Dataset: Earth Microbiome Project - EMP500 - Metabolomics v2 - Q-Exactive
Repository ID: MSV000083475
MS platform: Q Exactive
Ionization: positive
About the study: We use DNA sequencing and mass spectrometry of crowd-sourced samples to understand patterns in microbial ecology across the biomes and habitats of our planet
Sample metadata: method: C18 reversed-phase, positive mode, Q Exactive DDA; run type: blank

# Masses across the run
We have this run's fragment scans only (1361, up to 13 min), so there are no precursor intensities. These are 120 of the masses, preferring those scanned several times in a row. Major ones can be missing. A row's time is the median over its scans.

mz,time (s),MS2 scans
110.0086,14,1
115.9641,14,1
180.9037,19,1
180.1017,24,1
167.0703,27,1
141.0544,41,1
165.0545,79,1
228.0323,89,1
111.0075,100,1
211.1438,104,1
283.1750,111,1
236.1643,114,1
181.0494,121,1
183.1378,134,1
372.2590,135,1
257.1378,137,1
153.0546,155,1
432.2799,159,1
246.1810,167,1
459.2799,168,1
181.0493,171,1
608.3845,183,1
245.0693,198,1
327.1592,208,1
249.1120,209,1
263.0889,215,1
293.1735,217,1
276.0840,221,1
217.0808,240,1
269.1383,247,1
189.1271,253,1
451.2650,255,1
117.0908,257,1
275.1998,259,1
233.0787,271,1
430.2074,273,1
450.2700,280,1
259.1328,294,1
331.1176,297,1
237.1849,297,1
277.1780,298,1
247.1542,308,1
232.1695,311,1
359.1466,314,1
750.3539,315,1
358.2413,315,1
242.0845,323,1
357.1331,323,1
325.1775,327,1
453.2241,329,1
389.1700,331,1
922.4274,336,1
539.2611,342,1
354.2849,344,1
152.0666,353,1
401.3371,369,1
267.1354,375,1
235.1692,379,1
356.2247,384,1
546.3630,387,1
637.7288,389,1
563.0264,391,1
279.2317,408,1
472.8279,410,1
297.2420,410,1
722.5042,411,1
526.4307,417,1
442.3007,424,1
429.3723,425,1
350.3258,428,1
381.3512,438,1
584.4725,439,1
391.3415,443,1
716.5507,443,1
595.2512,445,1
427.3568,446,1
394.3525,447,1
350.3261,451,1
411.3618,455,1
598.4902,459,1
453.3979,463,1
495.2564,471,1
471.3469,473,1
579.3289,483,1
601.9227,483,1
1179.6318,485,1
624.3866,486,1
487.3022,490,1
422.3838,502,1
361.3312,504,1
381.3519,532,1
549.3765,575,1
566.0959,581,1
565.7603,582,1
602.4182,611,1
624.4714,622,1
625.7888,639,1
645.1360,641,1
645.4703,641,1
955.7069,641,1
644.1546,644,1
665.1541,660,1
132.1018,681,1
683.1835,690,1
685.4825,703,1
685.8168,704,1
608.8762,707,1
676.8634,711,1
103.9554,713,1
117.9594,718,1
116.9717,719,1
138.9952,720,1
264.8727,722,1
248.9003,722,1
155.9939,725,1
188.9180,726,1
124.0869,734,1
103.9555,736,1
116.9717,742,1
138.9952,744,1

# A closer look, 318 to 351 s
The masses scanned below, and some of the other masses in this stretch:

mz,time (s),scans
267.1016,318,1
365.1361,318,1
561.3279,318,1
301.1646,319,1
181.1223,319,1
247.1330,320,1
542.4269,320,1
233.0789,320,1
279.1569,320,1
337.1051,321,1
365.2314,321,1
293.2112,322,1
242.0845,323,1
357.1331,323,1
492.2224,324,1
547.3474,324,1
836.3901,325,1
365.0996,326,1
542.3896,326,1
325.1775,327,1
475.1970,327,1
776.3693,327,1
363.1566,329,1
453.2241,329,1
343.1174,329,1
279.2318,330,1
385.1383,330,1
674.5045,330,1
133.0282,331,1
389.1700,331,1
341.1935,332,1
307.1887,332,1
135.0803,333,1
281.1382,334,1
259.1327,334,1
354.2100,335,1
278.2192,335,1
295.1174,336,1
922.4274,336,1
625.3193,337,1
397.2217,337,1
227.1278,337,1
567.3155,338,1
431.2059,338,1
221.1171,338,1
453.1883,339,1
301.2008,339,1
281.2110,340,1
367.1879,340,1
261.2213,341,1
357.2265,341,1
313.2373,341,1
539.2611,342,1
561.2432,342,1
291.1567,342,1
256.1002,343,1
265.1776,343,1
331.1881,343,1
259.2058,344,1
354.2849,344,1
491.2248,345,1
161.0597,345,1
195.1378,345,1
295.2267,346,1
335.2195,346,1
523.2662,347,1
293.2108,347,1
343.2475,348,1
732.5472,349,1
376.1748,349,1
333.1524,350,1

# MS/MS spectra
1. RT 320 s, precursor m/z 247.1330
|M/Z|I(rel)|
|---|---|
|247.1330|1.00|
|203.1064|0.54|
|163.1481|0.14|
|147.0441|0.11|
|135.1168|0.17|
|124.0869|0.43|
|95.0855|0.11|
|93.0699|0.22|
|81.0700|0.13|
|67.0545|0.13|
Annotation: The ion is C15H19O3+.
Peak formulas, by exact mass: 67.0545: C5H7+ | 81.0700: C6H9+ | 93.0699: C7H9+ | 95.0855: C7H11+ | 135.1168: C10H15+ | 147.0441: C9H7O2+ | 163.1481: C12H19+ loss of C3O3 | 203.1064: C13H15O2+ loss of C2H4O | 247.1330: C15H19O3+ (precursor)

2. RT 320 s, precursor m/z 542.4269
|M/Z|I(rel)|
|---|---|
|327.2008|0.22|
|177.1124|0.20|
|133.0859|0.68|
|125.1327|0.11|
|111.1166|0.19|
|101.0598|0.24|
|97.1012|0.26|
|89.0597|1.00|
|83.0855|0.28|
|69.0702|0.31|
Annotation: C27H60NO9+; most likely C27H56O9 as [M+NH4]+. No structure assigned. Class: Organooxygen compounds.
Possible structures for C27H56O9 [M+NH4]+ (probability): CCCCCCCCCCCC(O)COCCOCCOCCOCCOCCOCCOCCO (in silico): 0.09 | CCCCCCCCCCCCOCOCCOCCOCCOCCOCCOCCOCCO: 0.05 | not listed: 0.86
Peak formulas, by exact mass: 69.0702: C5H9+ | 83.0855: C6H11+ | 89.0597: C4H9O2+ | 97.1012: C7H13+ | 101.0598: C5H9O2+ | 111.1166: C8H15+ | 125.1327: C9H17+ | 133.0859: C6H13O3+ | 177.1124: C8H17O4+ | 327.2008: C14H31O8+

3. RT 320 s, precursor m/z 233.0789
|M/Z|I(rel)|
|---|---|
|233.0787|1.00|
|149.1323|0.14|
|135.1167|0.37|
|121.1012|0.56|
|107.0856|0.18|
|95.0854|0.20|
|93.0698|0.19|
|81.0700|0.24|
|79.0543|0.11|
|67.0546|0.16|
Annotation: C11H14NaO4+; most likely C11H14O4 as [M+Na]+. No structure assigned.
Peak formulas, by exact mass: 67.0546: C5H7+ | 79.0543: C6H7+ | 81.0700: C6H9+ | 93.0698: C7H9+ | 95.0854: C7H11+ | 107.0856: C8H11+ | 121.1012: C9H13+ | 233.0787: C11H14NaO4+ (precursor)

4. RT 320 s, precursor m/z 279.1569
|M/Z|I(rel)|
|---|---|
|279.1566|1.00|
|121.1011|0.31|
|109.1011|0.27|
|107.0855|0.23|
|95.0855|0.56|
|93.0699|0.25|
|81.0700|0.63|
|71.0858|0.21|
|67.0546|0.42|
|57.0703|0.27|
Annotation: Tentative composition C14H24NaO4+.
Peak formulas, by exact mass: 57.0703: C4H9+ | 67.0546: C5H7+ | 71.0858: C5H11+ | 81.0700: C6H9+ | 93.0699: C7H9+ | 95.0855: C7H11+ | 107.0855: C8H11+ | 109.1011: C8H13+ | 121.1011: C9H13+ | 279.1566: C14H24NaO4+ (precursor)

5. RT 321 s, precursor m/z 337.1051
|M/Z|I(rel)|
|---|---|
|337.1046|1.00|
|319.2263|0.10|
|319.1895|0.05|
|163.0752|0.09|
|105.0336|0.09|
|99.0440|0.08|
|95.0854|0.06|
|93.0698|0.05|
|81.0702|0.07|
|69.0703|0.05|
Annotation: Tentative composition C15H22KO6+.
Peak formulas, by exact mass: 69.0703: C5H9+ | 81.0702: C6H9+ | 93.0698: C7H9+ | 95.0854: C7H11+ | 99.0440: C5H7O2+ | 105.0336: C7H5O+ | 163.0752: C10H11O2+ | 337.1046: C15H22KO6+ (precursor)

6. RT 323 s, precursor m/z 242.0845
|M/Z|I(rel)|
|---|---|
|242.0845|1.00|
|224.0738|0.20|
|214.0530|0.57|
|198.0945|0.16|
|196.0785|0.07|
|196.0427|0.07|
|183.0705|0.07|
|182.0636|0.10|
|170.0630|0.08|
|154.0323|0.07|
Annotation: C11H16NO3S+; most likely C11H15NO3S as [M+H]+. No structure assigned.
Peak formulas, by exact mass: 154.0323: C7H8NOS+ loss of C4H8O2 | 170.0630: C8H12NOS+ loss of C3H4O2 | 182.0636: C9H12NOS+ loss of C2H4O2 | 183.0705: C9H13NOS+• | 196.0427: C9H10NO2S+ loss of C2H6O | 196.0785: C10H14NOS+ loss of CH2O2 | 198.0945: C10H16NOS+ loss of CO2 | 214.0530: C9H12NO3S+ loss of C2H4 | 224.0738: C11H14NO2S+ loss of H2O | 242.0845: C11H16NO3S+ (precursor)

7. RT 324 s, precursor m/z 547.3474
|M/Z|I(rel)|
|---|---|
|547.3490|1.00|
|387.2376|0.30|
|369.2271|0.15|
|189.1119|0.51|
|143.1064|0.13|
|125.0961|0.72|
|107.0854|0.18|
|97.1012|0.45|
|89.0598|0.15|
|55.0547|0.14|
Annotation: Tentative composition C28H51O10+.
Peak formulas, by exact mass: 55.0547: C4H7+ | 89.0598: C4H9O2+ | 97.1012: C7H13+ | 107.0854: C8H11+ | 125.0961: C8H13O+ | 143.1064: C8H15O2+ | 189.1119: C9H17O4+ | 369.2271: C20H33O6+ | 387.2376: C20H35O7+ | 547.3490: C28H51O10+ (precursor)

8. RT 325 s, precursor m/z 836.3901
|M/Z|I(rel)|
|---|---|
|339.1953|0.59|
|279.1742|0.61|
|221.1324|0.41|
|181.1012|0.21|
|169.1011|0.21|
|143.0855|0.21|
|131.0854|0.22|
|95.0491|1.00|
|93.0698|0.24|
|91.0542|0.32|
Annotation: Low-mass fragments fit 169.1011 C13H13+, 143.0855 C11H11+, 131.0854 C10H11+, 95.0491 C6H7O+, 93.0698 C7H9+, 91.0542 C7H7+. Often a marker: 91.0542 (benzyl or tropylium); isomers are possible. Formula: undetermined. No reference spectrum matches.

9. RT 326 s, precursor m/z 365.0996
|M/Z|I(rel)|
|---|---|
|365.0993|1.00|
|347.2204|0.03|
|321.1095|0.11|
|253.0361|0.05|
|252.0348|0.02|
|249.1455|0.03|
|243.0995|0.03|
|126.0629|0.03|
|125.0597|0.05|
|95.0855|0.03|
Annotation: C19H18NaO6+; most likely C19H18O6 as [M+Na]+. No structure assigned.
Peak formulas, by exact mass: 95.0855: C7H11+ | 125.0597: C7H9O2+ | 321.1095: C18H18NaO4+ loss of CO2 | 365.0993: C19H18NaO6+ (precursor)

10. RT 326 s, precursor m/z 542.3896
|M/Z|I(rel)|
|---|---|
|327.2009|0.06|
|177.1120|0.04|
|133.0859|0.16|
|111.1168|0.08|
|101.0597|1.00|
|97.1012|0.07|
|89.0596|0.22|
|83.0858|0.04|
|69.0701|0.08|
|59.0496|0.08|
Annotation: Tentative composition C26H56NO10+.
Peak formulas, by exact mass: 59.0496: C3H7O+ | 69.0701: C5H9+ | 83.0858: C6H11+ | 89.0596: C4H9O2+ | 97.1012: C7H13+ | 101.0597: C5H9O2+ | 111.1168: C8H15+ | 133.0859: C6H13O3+ | 177.1120: C8H17O4+ | 327.2009: C14H31O8+

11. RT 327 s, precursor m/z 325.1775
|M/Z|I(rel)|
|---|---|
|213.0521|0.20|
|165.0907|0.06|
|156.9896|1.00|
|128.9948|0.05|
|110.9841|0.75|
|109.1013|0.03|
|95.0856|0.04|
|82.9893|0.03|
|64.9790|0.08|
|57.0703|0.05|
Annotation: Tentative composition C19H26NaO3+. Another ion of the same compound would help confirm this.
Peak formulas, by exact mass: 57.0703: C4H9+ | 165.0907: C10H13O2+ | 213.0521: C11H10NaO3+

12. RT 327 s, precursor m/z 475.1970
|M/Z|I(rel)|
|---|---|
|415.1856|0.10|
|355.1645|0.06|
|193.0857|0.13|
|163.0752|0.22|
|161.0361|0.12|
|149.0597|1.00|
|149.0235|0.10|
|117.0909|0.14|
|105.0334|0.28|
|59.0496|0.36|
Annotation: C25H31O9+; most likely C25H30O9 as [M+H]+. No structure assigned. This scan alone may not settle the call.
Possible structures for C25H30O9 [M+H]+ (probability): O=C(OCCOCCOCCOCCOCCOC(=O)c1ccccc1)C(=O)c1ccccc1: 0.10 | not listed: 0.90
Peak formulas, by exact mass: 59.0496: C3H7O+ | 105.0334: C7H5O+ | 117.0909: C6H13O2+ | 149.0235: C8H5O3+ | 149.0597: C9H9O2+ | 163.0752: C10H11O2+ | 193.0857: C11H13O3+

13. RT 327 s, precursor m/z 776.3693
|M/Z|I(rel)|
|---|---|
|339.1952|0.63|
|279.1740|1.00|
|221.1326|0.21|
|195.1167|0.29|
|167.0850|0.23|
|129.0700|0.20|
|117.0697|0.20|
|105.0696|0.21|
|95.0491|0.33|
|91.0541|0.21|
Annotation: C36H58NO17+; most likely C36H54O17 as [M+NH4]+. No structure assigned.
Peak formulas, by exact mass: 91.0541: C7H7+ | 95.0491: C6H7O+ | 105.0696: C8H9+ | 117.0697: C9H9+ | 129.0700: C10H9+ | 167.0850: C13H11+ | 195.1167: C15H15+ | 221.1326: C17H17+ | 279.1740: C20H23O+ | 339.1952: C22H27O3+

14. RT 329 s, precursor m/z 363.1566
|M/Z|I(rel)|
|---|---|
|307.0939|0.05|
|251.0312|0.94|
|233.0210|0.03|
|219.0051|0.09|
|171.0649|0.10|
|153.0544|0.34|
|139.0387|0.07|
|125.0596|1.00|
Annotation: C16H28O7P+; most likely C16H27O7P as [M+H]+. No structure assigned. Class: Organic phosphoric acids and derivatives.
Peak formulas, by exact mass: 125.0596: C7H9O2+ | 139.0387: C7H7O3+ | 153.0544: C8H9O3+ | 171.0649: C8H11O4+ | 219.0051: C7H8O6P+ | 251.0312: C8H12O7P+ | 307.0939: C12H20O7P+ loss of C4H8

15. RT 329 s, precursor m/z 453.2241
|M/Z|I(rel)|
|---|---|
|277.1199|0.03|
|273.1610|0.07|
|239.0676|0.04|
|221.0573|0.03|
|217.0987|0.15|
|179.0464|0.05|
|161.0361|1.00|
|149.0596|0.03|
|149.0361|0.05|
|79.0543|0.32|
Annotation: Tentative composition C25H34NaO6+. Another ion of the same compound would help confirm this.
Peak formulas, by exact mass: 79.0543: C6H7+ | 179.0464: C11H8NaO+ | 239.0676: C13H12NaO3+

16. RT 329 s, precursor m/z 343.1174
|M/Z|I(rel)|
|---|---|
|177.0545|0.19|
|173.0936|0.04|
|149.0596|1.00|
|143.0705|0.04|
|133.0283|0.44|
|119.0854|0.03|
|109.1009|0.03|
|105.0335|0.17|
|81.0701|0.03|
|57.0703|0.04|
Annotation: Comes out with scan 9, and together they fit one molecule, C19H18O6, as [M+Na]+ there and [M+H]+ here. The ion is then C19H19O6+.
Peak formulas, by exact mass: 105.0335: C7H5O+ | 133.0283: C8H5O2+ | 149.0596: C9H9O2+ | 177.0545: C10H9O3+

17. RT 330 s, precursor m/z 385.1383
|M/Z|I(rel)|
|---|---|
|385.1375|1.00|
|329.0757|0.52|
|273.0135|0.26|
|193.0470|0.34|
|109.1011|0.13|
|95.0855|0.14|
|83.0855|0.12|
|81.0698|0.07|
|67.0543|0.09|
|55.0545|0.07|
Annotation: Comes out with scan 14, and together they fit one molecule, C16H27O7P, as [M+H]+ there and [M+Na]+ here. So this ion is probably C16H27NaO7P+.
Possible structures for C16H27O7P [M+Na]+ (probability): CCCCOP(=O)(OCCCC)Oc1cc(OC)c(O)c(OC)c1 (in silico): 0.12 | CCCCOP(=O)(OCCCC)Oc1cc(O)c(OC)c(OC)c1 (in silico): 0.04 | not listed: 0.84
Peak formulas, by exact mass: 55.0545: C4H7+ | 67.0543: C5H7+ | 81.0698: C6H9+ | 83.0855: C6H11+ | 95.0855: C7H11+ | 109.1011: C8H13+ | 193.0470: C8H10NaO4+ | 273.0135: C8H11NaO7P+ | 329.0757: C12H19NaO7P+ loss of C4H8 | 385.1375: C16H27NaO7P+ (precursor)

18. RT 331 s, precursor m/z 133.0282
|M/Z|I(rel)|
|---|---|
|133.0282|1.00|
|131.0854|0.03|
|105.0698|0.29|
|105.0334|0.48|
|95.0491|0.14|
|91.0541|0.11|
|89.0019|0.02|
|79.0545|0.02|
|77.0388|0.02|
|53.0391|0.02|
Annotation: Tentative composition C8H5O2+. The call may need more than this one scan.

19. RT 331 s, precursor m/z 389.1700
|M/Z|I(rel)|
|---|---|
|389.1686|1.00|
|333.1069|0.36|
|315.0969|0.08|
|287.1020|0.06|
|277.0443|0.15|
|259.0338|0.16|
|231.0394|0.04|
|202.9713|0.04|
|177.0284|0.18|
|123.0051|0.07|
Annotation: C16H31NaO7P+; most likely C16H31O7P as [M+Na]+. No structure assigned. Class: Organic phosphonic acids and derivatives.
Peak formulas, by exact mass: 123.0051: C4H4NaO3+ | 177.0284: C4H11NaO4P+ | 202.9713: C4H5NaO6P+ | 231.0394: C7H13NaO5P+ | 259.0338: C8H13NaO6P+ | 277.0443: C8H15NaO7P+ | 287.1020: C11H21NaO5P+ | 315.0969: C12H21NaO6P+ loss of C4H10O | 333.1069: C12H23NaO7P+ loss of C4H8 | 389.1686: C16H31NaO7P+ (precursor)

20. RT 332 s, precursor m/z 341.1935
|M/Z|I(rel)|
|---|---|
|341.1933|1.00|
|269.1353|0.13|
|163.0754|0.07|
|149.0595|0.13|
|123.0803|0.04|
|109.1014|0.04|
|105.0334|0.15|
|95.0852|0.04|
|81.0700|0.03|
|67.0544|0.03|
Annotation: C16H30NaO6+; most likely C16H30O6 as [M+Na]+. No structure assigned.
Peak formulas, by exact mass: 67.0544: C5H7+ | 81.0700: C6H9+ | 95.0852: C7H11+ | 105.0334: C7H5O+ | 109.1014: C8H13+ | 123.0803: C8H11O+ | 149.0595: C9H9O2+ | 163.0754: C10H11O2+ | 269.1353: C12H22NaO5+ loss of C4H8O | 341.1933: C16H30NaO6+ (precursor)

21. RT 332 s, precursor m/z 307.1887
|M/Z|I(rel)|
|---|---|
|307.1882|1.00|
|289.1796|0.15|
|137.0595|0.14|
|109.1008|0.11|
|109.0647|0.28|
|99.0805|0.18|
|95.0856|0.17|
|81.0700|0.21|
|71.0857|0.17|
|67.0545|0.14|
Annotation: Low-mass fragments fit 109.1008 C8H13+, 109.0647 C7H9O+, 99.0805 C6H11O+, 95.0856 C7H11+, 81.0700 C6H9+, 71.0857 C5H11+, 67.0545 C5H7+. Formula: undetermined. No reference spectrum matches.

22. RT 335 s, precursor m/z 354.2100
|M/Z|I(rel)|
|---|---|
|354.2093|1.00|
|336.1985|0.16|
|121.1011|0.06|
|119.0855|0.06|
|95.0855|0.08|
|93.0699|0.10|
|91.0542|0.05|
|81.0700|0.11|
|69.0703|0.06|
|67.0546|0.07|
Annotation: Tentative composition C19H32NO3S+.
Peak formulas, by exact mass: 67.0546: C5H7+ | 69.0703: C5H9+ | 81.0700: C6H9+ | 91.0542: C7H7+ | 93.0699: C7H9+ | 95.0855: C7H11+ | 119.0855: C9H11+ | 121.1011: C9H13+ | 336.1985: C19H30NO2S+ loss of H2O | 354.2093: C19H32NO3S+ (precursor)

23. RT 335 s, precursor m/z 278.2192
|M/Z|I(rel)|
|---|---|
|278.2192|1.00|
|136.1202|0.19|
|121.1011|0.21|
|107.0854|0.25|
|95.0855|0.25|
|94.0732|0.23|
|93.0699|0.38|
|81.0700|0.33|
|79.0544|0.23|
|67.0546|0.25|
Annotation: The ion is C18H29O2+. What was isolated is the M+1 isotope of that ion.

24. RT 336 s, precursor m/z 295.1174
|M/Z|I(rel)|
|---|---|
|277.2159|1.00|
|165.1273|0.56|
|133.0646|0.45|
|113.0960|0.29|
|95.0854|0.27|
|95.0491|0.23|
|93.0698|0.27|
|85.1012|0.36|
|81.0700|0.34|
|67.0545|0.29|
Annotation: The ion is C15H19O6+.
Peak formulas, by exact mass: 67.0545: C5H7+ | 81.0700: C6H9+ | 85.1012: C6H13+ | 93.0698: C7H9+ | 95.0491: C6H7O+ | 95.0854: C7H11+ | 113.0960: C7H13O+ | 133.0646: C9H9O+ | 165.1273: C11H17O+

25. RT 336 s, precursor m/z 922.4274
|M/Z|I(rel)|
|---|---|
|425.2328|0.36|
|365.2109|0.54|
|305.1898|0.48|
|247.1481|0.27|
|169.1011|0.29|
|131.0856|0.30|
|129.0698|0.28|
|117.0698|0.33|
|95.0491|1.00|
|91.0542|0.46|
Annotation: Low-mass fragments fit 169.1011 C13H13+, 131.0856 C10H11+, 129.0698 C10H9+, 117.0698 C9H9+, 95.0491 C6H7O+, 91.0542 C7H7+. Often a marker: 91.0542 (benzyl or tropylium); isomers are possible. Formula: undetermined. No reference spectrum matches.

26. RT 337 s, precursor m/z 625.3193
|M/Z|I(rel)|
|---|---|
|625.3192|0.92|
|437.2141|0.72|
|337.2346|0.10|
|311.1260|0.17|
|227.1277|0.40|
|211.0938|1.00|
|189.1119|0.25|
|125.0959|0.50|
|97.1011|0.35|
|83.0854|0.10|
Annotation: Tentative composition C30H50NaO12+.
Peak formulas, by exact mass: 83.0854: C6H11+ | 97.1011: C7H13+ | 125.0959: C8H13O+ | 189.1119: C9H17O4+ | 211.0938: C9H16NaO4+ | 227.1277: C12H19O4+ | 337.2346: C18H34NaO4+ | 437.2141: C21H34NaO8+ | 625.3192: C30H50NaO12+ (precursor)

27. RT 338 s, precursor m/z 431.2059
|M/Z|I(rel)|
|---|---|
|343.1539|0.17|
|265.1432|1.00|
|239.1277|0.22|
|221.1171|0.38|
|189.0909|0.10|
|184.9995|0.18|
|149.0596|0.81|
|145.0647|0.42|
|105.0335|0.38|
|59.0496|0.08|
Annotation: Tentative composition C24H31O7+. Another ion of the same compound would help confirm this.
Peak formulas, by exact mass: 59.0496: C3H7O+ | 105.0335: C7H5O+ | 145.0647: C10H9O+ | 149.0596: C9H9O2+ | 189.0909: C12H13O2+ | 221.1171: C13H17O3+ | 239.1277: C13H19O4+ | 265.1432: C15H21O4+ | 343.1539: C20H23O5+ loss of C4H8O2

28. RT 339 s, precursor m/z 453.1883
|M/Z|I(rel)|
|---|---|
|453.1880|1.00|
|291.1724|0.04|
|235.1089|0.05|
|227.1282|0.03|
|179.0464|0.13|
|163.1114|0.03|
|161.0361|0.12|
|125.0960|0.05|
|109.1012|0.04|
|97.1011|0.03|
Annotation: C24H30NaO7+; most likely C24H30O7 as [M+Na]+. No structure assigned. Another ion of the same compound would help confirm this.
Peak formulas, by exact mass: 97.1011: C7H13+ | 109.1012: C8H13+ | 125.0960: C8H13O+ | 163.1114: C11H15O+ | 179.0464: C11H8NaO+ | 227.1282: C12H19O4+ | 235.1089: C15H16NaO+ | 291.1724: C19H24NaO+ | 453.1880: C24H30NaO7+ (precursor)

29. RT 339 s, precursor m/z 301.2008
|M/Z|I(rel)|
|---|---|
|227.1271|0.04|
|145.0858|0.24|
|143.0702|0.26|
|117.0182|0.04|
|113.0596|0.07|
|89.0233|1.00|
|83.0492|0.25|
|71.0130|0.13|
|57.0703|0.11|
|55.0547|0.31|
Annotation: The ion is C16H29O5+. Class: Fatty Acyls.
Possible structures for C16H28O5 [M+H]+ (probability): C=C(C)COC(CC(=O)OCCCC)C(=O)OCCCC (in silico): 0.07 | C=CCCOC(CC(=O)OCCCC)C(=O)OCCCC (in silico): 0.03 | not listed: 0.90
Peak formulas, by exact mass: 55.0547: C4H7+ | 57.0703: C4H9+ | 71.0130: C3H3O2+ | 83.0492: C5H7O+ | 89.0233: C3H5O3+ | 113.0596: C6H9O2+ | 143.0702: C7H11O3+ | 145.0858: C7H13O3+

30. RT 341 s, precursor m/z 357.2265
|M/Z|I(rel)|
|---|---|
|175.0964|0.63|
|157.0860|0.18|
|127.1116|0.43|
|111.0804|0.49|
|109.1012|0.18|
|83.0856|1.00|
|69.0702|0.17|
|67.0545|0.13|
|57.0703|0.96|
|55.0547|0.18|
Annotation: Tentative composition C19H33O6+.
Peak formulas, by exact mass: 55.0547: C4H7+ | 57.0703: C4H9+ | 67.0545: C5H7+ | 69.0702: C5H9+ | 83.0856: C6H11+ | 109.1012: C8H13+ | 111.0804: C7H11O+ | 127.1116: C8H15O+ | 157.0860: C8H13O3+ | 175.0964: C8H15O4+

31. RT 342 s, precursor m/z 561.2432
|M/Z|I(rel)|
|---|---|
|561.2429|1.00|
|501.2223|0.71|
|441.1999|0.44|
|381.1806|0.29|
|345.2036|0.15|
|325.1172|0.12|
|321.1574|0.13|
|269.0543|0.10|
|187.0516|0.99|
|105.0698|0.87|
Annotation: Losses from the precursor: C2H4O2 to 501.2223, C6H12O6 to 381.1806. Low-mass fragments fit 105.0698 C8H9+. Formula: undetermined. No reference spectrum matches.

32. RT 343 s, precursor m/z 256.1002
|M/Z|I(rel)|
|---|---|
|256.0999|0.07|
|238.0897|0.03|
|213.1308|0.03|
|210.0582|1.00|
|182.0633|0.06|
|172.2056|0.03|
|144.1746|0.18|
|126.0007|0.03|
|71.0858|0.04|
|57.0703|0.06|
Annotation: Tentative composition C12H18NO3S+.
Peak formulas, by exact mass: 57.0703: C4H9+ | 71.0858: C5H11+ | 182.0633: C9H12NOS+ loss of C3H6O2 | 210.0582: C10H12NO2S+ loss of C2H6O | 256.0999: C12H18NO3S+ (precursor)

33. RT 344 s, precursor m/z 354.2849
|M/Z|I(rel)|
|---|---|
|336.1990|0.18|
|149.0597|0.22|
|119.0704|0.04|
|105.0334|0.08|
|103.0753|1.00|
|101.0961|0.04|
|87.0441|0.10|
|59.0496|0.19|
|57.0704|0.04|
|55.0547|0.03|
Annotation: Tentative composition C17H40NO6+.
Possible structures for C17H36O6 [M+NH4]+ (probability): CCCCOCCOCCOCOCCOCCOCCCC: 0.34 | not listed: 0.66
Peak formulas, by exact mass: 59.0496: C3H7O+ | 87.0441: C4H7O2+ | 101.0961: C6H13O+ | 103.0753: C5H11O2+ | 105.0334: C7H5O+ | 119.0704: C5H11O3+

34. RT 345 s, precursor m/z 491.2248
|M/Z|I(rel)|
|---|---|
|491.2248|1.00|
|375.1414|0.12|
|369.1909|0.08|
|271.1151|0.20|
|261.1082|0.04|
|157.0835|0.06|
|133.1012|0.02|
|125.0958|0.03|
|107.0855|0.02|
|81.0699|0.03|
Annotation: C24H36NaO9+; most likely C24H36O9 as [M+Na]+. No structure assigned. Class: Benzene and substituted derivatives.
Peak formulas, by exact mass: 81.0699: C6H9+ | 107.0855: C8H11+ | 125.0958: C8H13O+ | 133.1012: C10H13+ | 157.0835: C6H14NaO3+ | 271.1151: C11H20NaO6+ | 369.1909: C19H29O7+ | 375.1414: C18H24NaO7+ | 491.2248: C24H36NaO9+ (precursor)

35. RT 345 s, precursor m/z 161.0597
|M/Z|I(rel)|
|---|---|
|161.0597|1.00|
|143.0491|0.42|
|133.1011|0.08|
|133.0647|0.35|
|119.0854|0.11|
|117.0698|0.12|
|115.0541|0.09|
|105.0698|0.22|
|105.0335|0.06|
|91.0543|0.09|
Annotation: C10H9O2+; most likely C10H8O2 as [M+H]+. No structure assigned.
Peak formulas, by exact mass: 91.0543: C7H7+ loss of C3H2O2 | 105.0335: C7H5O+ loss of C3H4O | 105.0698: C8H9+ loss of C2O2 | 115.0541: C9H7+ loss of CH2O2 | 117.0698: C9H9+ loss of CO2 | 133.0647: C9H9O+ loss of CO | 143.0491: C10H7O+ loss of H2O | 161.0597: C10H9O2+ (precursor)

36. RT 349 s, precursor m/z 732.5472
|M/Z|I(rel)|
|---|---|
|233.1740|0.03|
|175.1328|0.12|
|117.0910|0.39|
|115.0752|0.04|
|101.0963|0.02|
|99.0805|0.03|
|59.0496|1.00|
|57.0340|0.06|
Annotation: [M+NH4]+ of C36H74O13: PPG (12), CC(O)COC(C)COC(C)COC(C)COC(C)COC(C)COC(C)COC(C)COC(C)COC(C)COC(C)COC(C)CO. Class: Organooxygen compounds.
Possible structures for C36H74O13 [M+NH4]+ (probability): PPG (12), CC(O)COC(C)COC(C)COC(C)COC(C)COC(C)COC(C)COC(C)COC(C)COC(C)COC(C)COC(C)CO: 0.95 | not listed: 0.05
Peak formulas, by exact mass: 57.0340: C3H5O+ | 59.0496: C3H7O+ | 115.0752: C6H11O2+ | 117.0910: C6H13O2+ | 175.1328: C9H19O3+

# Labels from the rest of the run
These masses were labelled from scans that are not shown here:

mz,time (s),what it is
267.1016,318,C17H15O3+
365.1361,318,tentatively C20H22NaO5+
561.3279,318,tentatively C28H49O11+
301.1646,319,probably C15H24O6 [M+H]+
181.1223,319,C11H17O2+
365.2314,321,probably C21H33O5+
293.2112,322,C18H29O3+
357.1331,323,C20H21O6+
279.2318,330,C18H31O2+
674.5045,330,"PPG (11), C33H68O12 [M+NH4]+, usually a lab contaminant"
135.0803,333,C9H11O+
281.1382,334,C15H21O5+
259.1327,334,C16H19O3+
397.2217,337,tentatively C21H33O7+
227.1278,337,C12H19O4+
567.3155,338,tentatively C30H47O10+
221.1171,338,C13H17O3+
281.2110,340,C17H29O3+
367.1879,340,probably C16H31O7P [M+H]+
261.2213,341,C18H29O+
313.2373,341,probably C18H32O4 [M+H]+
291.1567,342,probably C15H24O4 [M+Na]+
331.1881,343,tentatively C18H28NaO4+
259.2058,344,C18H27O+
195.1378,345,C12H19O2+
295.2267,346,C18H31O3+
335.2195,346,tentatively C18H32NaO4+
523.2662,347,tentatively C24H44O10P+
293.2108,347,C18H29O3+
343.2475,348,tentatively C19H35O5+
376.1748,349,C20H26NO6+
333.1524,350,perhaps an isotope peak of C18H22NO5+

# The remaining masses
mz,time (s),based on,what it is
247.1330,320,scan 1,C15H19O3+
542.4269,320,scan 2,probably C27H56O9 [M+NH4]+
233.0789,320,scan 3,probably C11H14O4 [M+Na]+
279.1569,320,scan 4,tentatively C14H24NaO4+
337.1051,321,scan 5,tentatively C15H22KO6+
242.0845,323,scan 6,probably C11H15NO3S [M+H]+
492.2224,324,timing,probably [M+NH4]+ of the molecule that gives 475.1970 (C25H30O9)
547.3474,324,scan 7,tentatively C28H51O10+
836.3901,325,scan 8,not assigned
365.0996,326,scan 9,probably C19H18O6 [M+Na]+
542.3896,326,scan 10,tentatively C26H56NO10+
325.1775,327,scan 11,tentatively C19H26NaO3+
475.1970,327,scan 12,probably C25H30O9 [M+H]+
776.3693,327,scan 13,probably C36H54O17 [M+NH4]+
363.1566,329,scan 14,probably C16H27O7P [M+H]+
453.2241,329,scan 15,tentatively C25H34NaO6+
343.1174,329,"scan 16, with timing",probably [M+H]+ of the molecule that gives 365.0996 (C19H18O6)
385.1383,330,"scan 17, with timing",probably [M+Na]+ of the molecule that gives 363.1566 (C16H27O7P)
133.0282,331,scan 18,tentatively C8H5O2+
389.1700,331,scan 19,probably C16H31O7P [M+Na]+
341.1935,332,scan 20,probably C16H30O6 [M+Na]+
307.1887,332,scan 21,not assigned
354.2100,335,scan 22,tentatively C19H32NO3S+
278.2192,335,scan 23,perhaps an isotope peak of C18H29O2+
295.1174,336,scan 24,C15H19O6+
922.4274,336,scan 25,not assigned
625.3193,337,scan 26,tentatively C30H50NaO12+
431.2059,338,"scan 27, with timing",probably [M+H]+ of the molecule that gives 453.1883 (C24H30O7)
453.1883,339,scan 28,probably C24H30O7 [M+Na]+
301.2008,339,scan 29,C16H29O5+
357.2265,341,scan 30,tentatively C19H33O6+
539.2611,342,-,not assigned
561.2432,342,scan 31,not assigned
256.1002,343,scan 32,tentatively C12H18NO3S+
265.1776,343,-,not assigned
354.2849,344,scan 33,tentatively C17H40NO6+
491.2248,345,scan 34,probably C24H36O9 [M+Na]+
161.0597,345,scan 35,probably C10H8O2 [M+H]+
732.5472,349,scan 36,"PPG (12), C36H74O13 [M+NH4]+, usually a lab contaminant"

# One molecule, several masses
- At 326 s, 2 masses probably come from one molecule, C19H18O6: 365.0996 [M+Na]+ and 343.1174 [M+H]+.
- At 327 s, 2 masses probably come from one molecule, C25H30O9: 475.1970 [M+H]+ and 492.2224 [M+NH4]+.
- At 329 s, 2 masses probably come from one molecule, C16H27O7P: 363.1566 [M+H]+ and 385.1383 [M+Na]+.
- At 339 s, 2 masses probably come from one molecule, C24H30O7: 453.1883 [M+Na]+ and 431.2059 [M+H]+.